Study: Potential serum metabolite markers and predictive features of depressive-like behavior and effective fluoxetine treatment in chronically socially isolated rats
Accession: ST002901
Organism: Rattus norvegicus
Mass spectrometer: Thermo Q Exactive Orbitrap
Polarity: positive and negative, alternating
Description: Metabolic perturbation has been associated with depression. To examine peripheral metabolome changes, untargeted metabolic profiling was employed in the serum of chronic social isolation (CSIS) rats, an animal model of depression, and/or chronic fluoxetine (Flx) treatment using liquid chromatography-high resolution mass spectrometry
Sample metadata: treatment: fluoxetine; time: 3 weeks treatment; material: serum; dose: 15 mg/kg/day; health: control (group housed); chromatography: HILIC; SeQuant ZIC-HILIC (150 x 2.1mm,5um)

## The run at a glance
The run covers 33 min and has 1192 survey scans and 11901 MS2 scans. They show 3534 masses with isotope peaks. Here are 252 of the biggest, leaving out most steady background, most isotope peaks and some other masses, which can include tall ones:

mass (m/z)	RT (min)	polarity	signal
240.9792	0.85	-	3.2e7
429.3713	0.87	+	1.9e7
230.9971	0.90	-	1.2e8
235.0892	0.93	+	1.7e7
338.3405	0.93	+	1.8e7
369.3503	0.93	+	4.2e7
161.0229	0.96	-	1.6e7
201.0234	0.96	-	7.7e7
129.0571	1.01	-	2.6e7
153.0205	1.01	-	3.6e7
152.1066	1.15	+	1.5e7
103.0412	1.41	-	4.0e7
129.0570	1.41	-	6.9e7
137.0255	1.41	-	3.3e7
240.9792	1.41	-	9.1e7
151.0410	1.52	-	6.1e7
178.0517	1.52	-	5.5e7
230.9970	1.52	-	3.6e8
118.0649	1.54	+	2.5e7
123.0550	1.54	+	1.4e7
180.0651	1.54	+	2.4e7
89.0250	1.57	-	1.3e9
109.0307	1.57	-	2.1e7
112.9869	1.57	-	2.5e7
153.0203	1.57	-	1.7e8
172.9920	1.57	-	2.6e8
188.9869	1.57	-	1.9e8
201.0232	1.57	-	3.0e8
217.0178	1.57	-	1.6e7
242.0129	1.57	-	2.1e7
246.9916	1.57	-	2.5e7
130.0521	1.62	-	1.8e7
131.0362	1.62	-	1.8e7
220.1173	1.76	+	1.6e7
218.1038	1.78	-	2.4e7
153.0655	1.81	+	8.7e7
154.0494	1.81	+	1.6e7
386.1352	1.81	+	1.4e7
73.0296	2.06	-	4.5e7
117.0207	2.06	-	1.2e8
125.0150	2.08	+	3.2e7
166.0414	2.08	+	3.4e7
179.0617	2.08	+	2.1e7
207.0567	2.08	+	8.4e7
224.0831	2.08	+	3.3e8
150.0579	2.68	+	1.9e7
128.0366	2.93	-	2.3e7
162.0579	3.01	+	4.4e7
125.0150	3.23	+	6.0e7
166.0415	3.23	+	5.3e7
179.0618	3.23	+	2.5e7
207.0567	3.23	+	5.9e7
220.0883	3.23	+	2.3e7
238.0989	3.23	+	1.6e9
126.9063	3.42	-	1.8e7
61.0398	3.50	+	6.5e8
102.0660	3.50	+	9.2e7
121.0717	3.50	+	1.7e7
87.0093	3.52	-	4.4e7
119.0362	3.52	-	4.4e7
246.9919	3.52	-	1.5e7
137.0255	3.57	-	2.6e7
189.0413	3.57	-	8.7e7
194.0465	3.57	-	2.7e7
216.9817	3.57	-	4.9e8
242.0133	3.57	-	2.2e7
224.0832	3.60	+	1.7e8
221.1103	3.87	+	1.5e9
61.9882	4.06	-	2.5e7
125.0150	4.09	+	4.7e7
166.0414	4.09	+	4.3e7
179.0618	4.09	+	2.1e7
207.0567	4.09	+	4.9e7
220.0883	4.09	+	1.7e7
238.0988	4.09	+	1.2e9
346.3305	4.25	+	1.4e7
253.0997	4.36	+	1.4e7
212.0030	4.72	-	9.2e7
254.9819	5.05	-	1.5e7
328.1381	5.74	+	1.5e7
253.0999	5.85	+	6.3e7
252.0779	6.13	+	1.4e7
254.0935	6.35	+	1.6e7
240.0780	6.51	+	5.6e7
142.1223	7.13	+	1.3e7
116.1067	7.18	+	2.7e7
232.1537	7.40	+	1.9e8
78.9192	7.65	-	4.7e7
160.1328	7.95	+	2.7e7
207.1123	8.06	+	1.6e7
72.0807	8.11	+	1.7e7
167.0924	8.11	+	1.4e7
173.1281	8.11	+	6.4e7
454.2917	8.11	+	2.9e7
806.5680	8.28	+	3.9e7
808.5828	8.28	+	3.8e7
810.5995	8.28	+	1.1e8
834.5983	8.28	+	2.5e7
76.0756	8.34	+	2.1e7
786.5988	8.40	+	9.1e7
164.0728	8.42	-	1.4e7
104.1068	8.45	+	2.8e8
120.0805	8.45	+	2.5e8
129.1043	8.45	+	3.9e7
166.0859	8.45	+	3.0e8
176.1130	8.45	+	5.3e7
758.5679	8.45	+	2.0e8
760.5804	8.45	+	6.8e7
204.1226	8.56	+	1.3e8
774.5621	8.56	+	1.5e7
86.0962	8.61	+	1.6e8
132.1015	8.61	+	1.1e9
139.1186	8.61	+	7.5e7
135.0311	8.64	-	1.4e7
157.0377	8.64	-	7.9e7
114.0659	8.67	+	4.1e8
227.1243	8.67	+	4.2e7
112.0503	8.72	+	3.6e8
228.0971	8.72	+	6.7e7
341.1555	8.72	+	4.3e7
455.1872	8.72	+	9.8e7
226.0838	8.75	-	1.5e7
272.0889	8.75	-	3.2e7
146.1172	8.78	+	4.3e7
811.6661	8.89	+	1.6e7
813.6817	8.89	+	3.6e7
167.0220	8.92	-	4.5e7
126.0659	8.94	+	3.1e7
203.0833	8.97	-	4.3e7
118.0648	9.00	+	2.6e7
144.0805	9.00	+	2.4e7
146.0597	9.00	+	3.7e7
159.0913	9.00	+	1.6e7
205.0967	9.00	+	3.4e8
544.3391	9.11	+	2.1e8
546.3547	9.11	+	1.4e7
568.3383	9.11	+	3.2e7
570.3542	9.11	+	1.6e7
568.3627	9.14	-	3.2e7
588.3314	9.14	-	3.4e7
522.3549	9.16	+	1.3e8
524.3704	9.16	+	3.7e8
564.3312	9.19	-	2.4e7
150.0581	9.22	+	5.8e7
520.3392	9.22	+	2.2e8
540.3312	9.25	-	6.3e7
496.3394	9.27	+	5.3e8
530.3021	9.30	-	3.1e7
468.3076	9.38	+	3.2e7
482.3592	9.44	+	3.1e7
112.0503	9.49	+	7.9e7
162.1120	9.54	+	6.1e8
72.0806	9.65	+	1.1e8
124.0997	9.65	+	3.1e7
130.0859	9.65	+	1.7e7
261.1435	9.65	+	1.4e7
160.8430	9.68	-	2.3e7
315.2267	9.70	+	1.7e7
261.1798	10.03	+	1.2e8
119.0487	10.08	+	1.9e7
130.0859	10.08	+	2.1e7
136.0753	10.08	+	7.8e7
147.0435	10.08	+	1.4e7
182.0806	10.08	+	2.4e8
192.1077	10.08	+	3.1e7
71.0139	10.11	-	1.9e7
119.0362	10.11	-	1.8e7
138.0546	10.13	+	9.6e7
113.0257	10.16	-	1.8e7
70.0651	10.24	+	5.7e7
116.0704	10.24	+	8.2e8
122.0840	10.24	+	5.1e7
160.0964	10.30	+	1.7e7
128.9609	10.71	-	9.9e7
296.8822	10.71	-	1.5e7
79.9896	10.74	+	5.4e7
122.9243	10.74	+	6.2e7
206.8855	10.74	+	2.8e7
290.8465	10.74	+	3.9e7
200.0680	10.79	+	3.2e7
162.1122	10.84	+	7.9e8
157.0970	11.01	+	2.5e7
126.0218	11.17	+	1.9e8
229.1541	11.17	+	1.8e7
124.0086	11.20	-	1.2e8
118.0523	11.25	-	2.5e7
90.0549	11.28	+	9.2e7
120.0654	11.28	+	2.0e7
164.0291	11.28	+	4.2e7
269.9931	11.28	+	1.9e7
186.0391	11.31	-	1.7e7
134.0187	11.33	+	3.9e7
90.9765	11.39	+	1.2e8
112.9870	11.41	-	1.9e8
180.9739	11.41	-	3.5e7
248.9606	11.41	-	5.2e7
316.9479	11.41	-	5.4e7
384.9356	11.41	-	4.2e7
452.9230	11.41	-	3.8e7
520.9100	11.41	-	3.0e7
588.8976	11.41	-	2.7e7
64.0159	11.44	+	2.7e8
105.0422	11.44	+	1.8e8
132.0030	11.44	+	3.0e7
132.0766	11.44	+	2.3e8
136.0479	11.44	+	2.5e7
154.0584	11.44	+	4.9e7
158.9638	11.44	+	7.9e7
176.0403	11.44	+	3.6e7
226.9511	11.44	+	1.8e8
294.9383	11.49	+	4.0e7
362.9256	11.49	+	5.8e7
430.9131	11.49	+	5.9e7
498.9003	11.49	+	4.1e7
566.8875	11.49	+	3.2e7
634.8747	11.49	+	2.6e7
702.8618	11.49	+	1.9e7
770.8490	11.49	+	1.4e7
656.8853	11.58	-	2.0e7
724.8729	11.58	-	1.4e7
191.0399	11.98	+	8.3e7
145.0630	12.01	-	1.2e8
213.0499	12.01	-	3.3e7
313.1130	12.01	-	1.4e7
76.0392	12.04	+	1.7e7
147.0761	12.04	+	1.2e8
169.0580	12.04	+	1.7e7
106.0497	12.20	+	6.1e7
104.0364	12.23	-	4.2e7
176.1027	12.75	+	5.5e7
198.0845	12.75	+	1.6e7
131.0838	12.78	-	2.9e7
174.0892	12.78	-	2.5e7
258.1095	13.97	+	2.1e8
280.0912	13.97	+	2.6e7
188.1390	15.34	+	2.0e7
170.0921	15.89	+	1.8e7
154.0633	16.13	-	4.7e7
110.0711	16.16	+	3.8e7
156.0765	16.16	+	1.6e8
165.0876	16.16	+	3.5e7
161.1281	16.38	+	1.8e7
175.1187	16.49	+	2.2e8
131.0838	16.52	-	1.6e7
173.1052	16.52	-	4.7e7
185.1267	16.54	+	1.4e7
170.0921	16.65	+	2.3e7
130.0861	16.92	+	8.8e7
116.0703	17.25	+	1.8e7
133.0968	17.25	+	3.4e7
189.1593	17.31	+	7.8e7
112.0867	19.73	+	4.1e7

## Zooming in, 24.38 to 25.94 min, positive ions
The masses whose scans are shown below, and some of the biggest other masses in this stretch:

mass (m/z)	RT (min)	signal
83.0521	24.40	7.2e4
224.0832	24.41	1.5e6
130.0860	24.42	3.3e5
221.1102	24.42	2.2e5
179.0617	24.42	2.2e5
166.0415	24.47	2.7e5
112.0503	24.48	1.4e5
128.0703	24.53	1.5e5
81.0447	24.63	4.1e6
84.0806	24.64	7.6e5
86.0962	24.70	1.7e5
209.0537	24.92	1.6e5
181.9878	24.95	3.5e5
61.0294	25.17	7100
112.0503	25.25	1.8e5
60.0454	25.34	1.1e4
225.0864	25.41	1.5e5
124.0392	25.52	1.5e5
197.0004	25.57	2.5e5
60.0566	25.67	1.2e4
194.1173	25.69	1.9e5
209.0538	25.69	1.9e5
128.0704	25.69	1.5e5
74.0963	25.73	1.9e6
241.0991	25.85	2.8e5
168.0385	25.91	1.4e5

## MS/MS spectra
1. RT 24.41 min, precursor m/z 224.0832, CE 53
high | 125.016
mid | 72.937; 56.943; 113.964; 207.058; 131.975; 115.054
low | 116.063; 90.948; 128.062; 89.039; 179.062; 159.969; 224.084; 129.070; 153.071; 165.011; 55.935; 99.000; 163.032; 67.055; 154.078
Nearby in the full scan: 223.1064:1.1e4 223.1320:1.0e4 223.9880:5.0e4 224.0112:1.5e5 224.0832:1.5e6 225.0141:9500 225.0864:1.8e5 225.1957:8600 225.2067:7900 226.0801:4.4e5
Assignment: Ion formula C12H15ClNO+; adduct and structure open. (p = 1.00). Class: Benzene and substituted derivatives.
Peaks:
- 224.084 C12H15ClNO+ (precursor)
- 207.058 C12H12ClO+ loss of NH3
- 179.062 C11H12Cl+ loss of CH3NO
- 165.011 C9H6ClO+ loss of C3H9N
- 129.070 C10H9+ loss of C2H6ClNO
- 125.016 C7H6Cl+ loss of C5H9NO
- 115.054 C9H7+
- 99.000 C5H4Cl+
- 89.039 C7H5+

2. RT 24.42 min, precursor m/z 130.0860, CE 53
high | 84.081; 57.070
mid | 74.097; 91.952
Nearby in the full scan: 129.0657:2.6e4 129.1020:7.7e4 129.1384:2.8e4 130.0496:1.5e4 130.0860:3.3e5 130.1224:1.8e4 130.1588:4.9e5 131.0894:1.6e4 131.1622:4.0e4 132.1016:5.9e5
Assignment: Ion formula C6H12NO2+; adduct and structure open. (p = 1.00).
Peaks:
- 84.081 C5H10N+ loss of CH2O2
- 74.097 C4H12N+ loss of C2O2
- 57.070 C4H9+ loss of C2H3NO2
Ranked candidates for C6H11NO2 [M+H]+:
- Pipecolic acid, O=C(O)C1CCCCN1 0.27
- other 0.73

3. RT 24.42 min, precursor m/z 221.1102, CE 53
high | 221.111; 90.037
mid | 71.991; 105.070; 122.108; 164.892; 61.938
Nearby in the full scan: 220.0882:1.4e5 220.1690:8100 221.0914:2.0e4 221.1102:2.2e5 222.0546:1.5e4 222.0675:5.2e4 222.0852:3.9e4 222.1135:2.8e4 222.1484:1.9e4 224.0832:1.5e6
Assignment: [M+H]+ of C12H16N2S: Xylazine, Cc1cccc(C)c1NC1=NCCCS1, or an isomer much like it. (p = 0.91). Class: Benzene and substituted derivatives.
Peaks:
- 221.111 C12H17N2S+ (precursor)
- 105.070 C8H9+
- 90.037 C3H8NS+
- 71.991 C2H2NS+
Ranked candidates for C12H16N2S [M+H]+:
- Xylazine, Cc1cccc(C)c1NC1=NCCCS1 0.44
- other 0.56

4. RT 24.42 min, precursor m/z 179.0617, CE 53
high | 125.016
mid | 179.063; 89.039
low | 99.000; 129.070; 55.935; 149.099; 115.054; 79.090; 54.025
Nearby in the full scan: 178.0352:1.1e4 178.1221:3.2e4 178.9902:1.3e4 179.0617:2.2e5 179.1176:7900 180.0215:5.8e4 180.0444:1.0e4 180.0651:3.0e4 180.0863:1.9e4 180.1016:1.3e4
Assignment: Ion formula C11H12Cl+; adduct and structure open. (p = 0.99).
Peaks:
- 179.063 C11H12Cl+ (precursor)
- 129.070 C10H9+ loss of CH3Cl
- 125.016 C7H6Cl+ loss of C4H6
- 115.054 C9H7+ loss of C2H5Cl
- 99.000 C5H4Cl+ loss of C6H8
- 89.039 C7H5+ loss of C4H7Cl

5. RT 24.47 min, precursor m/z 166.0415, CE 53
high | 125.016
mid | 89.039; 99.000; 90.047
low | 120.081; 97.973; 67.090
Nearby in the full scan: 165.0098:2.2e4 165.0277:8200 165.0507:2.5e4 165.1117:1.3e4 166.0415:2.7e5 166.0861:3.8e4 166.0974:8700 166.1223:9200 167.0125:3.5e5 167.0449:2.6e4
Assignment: Ion formula C9H9ClN+; adduct and structure open. (p = 0.99).
Peaks:
- 125.016 C7H6Cl+ loss of C2H3N
- 99.000 C5H4Cl+ loss of C4H5N
- 90.047 C7H6+•
- 89.039 C7H5+ loss of C2H4ClN

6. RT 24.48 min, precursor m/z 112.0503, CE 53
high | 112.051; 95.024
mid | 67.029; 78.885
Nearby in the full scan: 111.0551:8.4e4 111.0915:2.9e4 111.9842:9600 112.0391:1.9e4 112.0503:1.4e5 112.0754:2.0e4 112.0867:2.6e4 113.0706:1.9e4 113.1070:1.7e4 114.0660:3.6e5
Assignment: Likely formula C4H5N3O ([M+H]+, ion C4H6N3O+). (p = 0.80).
Peaks:
- 112.051 C4H6N3O+ (precursor)
- 95.024 C4H3N2O+ loss of NH3
- 67.029 C3H3N2+ loss of CH3NO
Ranked candidates for C4H5N3O [M+H]+:
- Cytosine, N=c1ccnc(O)[nH]1 0.34
- Imexon, NC1=NC(=O)N2CC12 0.07
- other 0.59

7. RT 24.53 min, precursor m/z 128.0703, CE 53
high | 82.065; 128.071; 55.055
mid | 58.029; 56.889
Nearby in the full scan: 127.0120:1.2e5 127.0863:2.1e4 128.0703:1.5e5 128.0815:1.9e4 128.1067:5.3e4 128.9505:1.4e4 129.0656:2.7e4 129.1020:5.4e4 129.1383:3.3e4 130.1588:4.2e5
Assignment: Ion formula C6H10NO2+; adduct and structure open. (p = 0.98).
Peaks:
- 128.071 C6H10NO2+ (precursor)
- 82.065 C5H8N+ loss of CH2O2
- 58.029 C2H4NO+ loss of C4H6O
- 55.055 C4H7+ loss of C2H3NO2
Ranked candidates for C6H9NO2 [M+H]+:
- 2,3,4,5-tetrahydropyridine-2-carboxylic acid, O=C(O)C1CCCC=N1 0.24
- 4-Methylene-proline, C=C1CNC(C(=O)O)C1 0.11
- 3-azabicyclo[3.1.0]hexane-2-carboxylic acid, O=C(O)C1NCC2CC21 0.04
- other 0.61

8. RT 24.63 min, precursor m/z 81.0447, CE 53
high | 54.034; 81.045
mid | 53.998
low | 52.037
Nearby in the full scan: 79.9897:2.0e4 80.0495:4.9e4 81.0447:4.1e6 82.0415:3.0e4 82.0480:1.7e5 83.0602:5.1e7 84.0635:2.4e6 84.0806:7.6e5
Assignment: Likely formula C4H4N2 ([M+H]+, ion C4H5N2+). (p = 0.77).
Peaks:
- 81.045 C4H5N2+ (precursor)
- 54.034 C3H4N+ loss of HCN
Ranked candidates for C4H4N2 [M+H]+:
- Pyrimidine, c1cncnc1 0.37
- Pyrazine, c1cnccn1 0.16
- Pyridazine, c1ccnnc1 0.05
- other 0.42

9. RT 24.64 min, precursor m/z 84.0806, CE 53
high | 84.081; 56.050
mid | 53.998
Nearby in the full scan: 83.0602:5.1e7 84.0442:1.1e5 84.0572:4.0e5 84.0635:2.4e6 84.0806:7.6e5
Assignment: Ion formula C5H10N+; adduct and structure open. This scan alone may not settle the call. (p = 0.98) The spectrum may be mixed.
Peaks:
- 84.081 C5H10N+ (precursor)
- 56.050 C3H6N+ loss of C2H4
Ranked candidates for C5H9N [M+H]+:
- Pentanenitrile, CCCCC#N 0.13
- 2-Methylbutyronitrile, CCC(C)C#N 0.05
- 1-methyl-1-azaspiro[2.2]pentane, CN1CC12CC2 0.03
- other 0.79

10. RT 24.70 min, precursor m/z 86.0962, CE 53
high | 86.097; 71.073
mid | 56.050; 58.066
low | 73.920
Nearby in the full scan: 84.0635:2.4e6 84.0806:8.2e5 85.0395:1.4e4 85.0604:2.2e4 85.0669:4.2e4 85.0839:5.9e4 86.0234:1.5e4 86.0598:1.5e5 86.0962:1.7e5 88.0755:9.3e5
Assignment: Ion formula C5H12N+; adduct and structure open. (p = 1.00). Class: Organonitrogen compounds.
Peaks:
- 86.097 C5H12N+ (precursor)
- 58.066 C3H8N+ loss of C2H4
- 56.050 C3H6N+ loss of C2H6

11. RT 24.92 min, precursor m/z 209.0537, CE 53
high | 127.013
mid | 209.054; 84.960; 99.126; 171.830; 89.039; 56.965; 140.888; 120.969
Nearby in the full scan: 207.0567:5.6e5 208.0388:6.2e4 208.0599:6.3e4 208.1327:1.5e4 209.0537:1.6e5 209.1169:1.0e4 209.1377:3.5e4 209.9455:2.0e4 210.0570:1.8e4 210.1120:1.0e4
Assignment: Ion formula C12H12ClO+; adduct and structure open. The selected precursor is its M+2 isotope peak.

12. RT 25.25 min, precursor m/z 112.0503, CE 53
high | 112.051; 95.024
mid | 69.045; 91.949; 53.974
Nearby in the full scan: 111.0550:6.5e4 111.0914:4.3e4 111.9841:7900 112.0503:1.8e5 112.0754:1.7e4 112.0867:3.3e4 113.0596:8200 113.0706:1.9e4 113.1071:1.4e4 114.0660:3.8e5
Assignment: [M+H]+ of C4H5N3O; a weak lead is Cytosine, N=c1ccnc(O)[nH]1 or something close to it. (p = 0.52).
Peaks:
- 112.051 C4H6N3O+ (precursor)
- 95.024 C4H3N2O+ loss of NH3
- 69.045 C3H5N2+ loss of HNCO
Ranked candidates for C4H5N3O [M+H]+:
- Cytosine, N=c1ccnc(O)[nH]1 0.41
- Imexon, NC1=NC(=O)N2CC12 0.06
- other 0.53

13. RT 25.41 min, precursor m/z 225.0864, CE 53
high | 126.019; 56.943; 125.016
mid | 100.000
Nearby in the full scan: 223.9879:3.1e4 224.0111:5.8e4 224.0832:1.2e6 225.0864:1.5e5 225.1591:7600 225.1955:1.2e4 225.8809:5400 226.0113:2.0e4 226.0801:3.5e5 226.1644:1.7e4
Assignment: Tentative composition C10H13N2O4+. Some main peaks are unassigned, so the spectrum may be mixed.

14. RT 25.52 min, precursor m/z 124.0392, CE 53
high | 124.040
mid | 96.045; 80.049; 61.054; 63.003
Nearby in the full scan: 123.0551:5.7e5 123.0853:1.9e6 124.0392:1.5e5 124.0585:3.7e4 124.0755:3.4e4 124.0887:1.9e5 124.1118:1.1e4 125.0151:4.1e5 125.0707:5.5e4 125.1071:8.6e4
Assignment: Likely formula C6H5NO2 ([M+H]+, ion C6H6NO2+). (p = 0.86) The spectrum may be mixed.
Peaks:
- 124.040 C6H6NO2+ (precursor)
- 96.045 C5H6NO+ loss of CO
- 80.049 C5H6N+ loss of CO2
Ranked candidates for C6H5NO2 [M+H]+:
- nicotinic acid, O=C(O)c1cccnc1 0.48
- Isonicotinic acid, O=C(O)c1ccncc1 0.24
- other 0.28

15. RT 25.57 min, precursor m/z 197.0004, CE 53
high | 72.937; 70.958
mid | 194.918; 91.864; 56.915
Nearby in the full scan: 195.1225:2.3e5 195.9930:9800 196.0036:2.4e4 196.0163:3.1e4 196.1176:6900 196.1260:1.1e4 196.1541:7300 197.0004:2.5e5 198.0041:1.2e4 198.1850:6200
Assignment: Reads as inorganic or metal-containing ion. (p = 0.65)

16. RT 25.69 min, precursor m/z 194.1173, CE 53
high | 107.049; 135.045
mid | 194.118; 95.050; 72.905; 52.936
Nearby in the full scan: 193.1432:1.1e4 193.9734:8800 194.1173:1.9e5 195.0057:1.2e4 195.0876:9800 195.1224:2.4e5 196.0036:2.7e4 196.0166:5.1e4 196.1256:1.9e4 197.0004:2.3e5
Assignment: Losses from the precursor: C3H9N to 135.045.

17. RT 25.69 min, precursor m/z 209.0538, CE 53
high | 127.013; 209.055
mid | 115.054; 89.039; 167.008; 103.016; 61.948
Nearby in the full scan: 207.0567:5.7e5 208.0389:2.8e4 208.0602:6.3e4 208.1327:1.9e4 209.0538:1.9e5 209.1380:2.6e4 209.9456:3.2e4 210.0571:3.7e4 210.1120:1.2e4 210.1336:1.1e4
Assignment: Ion formula C12H12ClO+; adduct and structure open. The selected precursor is its M+2 isotope peak.

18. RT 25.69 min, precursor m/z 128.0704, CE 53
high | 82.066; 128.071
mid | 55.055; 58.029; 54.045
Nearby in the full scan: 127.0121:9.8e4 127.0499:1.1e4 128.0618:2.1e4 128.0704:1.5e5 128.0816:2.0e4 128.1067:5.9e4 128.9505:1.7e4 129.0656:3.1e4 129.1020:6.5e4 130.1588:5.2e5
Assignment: Likely formula C6H9NO2 ([M+H]+, ion C6H10NO2+). (p = 0.76).
Peaks:
- 128.071 C6H10NO2+ (precursor)
- 82.066 C5H8N+ loss of CH2O2
- 58.029 C2H4NO+ loss of C4H6O
- 55.055 C4H7+ loss of C2H3NO2
Ranked candidates for C6H9NO2 [M+H]+:
- 2,3,4,5-tetrahydropyridine-2-carboxylic acid, O=C(O)C1CCCC=N1 0.13
- 4-Methylene-proline, C=C1CNC(C(=O)O)C1 0.10
- [(2R)-4-methylidenepyrrolidin-2-yl] formate, C=C1CNC(OC=O)C1 0.08
- other 0.69

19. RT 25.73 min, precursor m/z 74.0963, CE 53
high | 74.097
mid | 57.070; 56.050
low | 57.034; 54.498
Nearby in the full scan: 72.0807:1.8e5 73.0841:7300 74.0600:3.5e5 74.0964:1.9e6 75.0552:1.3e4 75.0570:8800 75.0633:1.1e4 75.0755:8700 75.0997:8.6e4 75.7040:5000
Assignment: Ion formula C4H12N+; adduct and structure open.

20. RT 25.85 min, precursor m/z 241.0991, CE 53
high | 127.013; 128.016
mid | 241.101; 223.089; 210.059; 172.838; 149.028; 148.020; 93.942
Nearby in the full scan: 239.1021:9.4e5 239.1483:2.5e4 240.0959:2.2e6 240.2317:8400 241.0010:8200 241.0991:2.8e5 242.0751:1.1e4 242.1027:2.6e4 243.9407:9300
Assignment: Losses from the precursor: H2O to 223.089, CH5N to 210.059.

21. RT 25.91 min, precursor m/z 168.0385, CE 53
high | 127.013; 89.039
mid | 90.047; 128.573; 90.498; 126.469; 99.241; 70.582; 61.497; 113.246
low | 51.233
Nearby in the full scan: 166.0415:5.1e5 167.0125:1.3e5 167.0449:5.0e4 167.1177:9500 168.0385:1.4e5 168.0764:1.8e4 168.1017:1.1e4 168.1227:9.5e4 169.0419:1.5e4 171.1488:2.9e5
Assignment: Ion formula C9H9ClN+; adduct and structure open. The selected precursor is its M+2 isotope peak.

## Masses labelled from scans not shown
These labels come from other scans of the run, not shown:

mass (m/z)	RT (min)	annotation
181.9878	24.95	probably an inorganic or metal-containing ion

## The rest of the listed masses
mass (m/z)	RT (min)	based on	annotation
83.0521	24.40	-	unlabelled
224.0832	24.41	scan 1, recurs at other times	C12H15ClNO+ (perhaps background, or a peak's tail)
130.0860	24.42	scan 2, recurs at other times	C6H12NO2+ (perhaps background, or a peak's tail)
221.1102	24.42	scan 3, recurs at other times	Xylazine or an isomer, C12H16N2S [M+H]+ (perhaps background, or a peak's tail)
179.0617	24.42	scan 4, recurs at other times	C11H12Cl+ (perhaps background, or a peak's tail)
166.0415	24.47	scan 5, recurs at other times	C9H9ClN+ (perhaps background, or a peak's tail)
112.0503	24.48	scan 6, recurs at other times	probably C4H5N3O [M+H]+ (perhaps background, or a peak's tail)
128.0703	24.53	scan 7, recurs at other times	C6H10NO2+ (perhaps background, or a peak's tail)
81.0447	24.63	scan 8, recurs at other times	probably C4H4N2 [M+H]+ (perhaps background, or a peak's tail)
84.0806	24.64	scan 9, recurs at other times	probably C5H10N+ (the spectrum may be mixed) (perhaps background, or a peak's tail)
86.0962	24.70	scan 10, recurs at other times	C5H12N+ (perhaps background, or a peak's tail)
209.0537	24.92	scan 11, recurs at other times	perhaps an isotope peak of C12H12ClO+ (perhaps background, or a peak's tail)
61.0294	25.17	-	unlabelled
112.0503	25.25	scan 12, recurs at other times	tentatively Cytosine or an isomer, C4H5N3O [M+H]+ (perhaps background, or a peak's tail)
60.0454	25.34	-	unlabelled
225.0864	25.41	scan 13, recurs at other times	tentatively C10H13N2O4+ (the spectrum may be mixed) (perhaps background, or a peak's tail)
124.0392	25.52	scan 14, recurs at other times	probably C6H5NO2 [M+H]+ (the spectrum may be mixed) (perhaps background, or a peak's tail)
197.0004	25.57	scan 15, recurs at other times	probably an inorganic or metal-containing ion (perhaps background, or a peak's tail)
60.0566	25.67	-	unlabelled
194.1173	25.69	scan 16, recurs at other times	unlabelled (perhaps background, or a peak's tail)
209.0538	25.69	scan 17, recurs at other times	perhaps an isotope peak of C12H12ClO+ (perhaps background, or a peak's tail)
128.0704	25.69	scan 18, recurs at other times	probably C6H9NO2 [M+H]+ (perhaps background, or a peak's tail)
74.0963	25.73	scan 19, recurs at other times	probably C4H12N+ (perhaps background, or a peak's tail)
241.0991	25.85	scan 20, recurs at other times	unlabelled (perhaps background, or a peak's tail)
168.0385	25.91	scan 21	perhaps an isotope peak of C9H9ClN+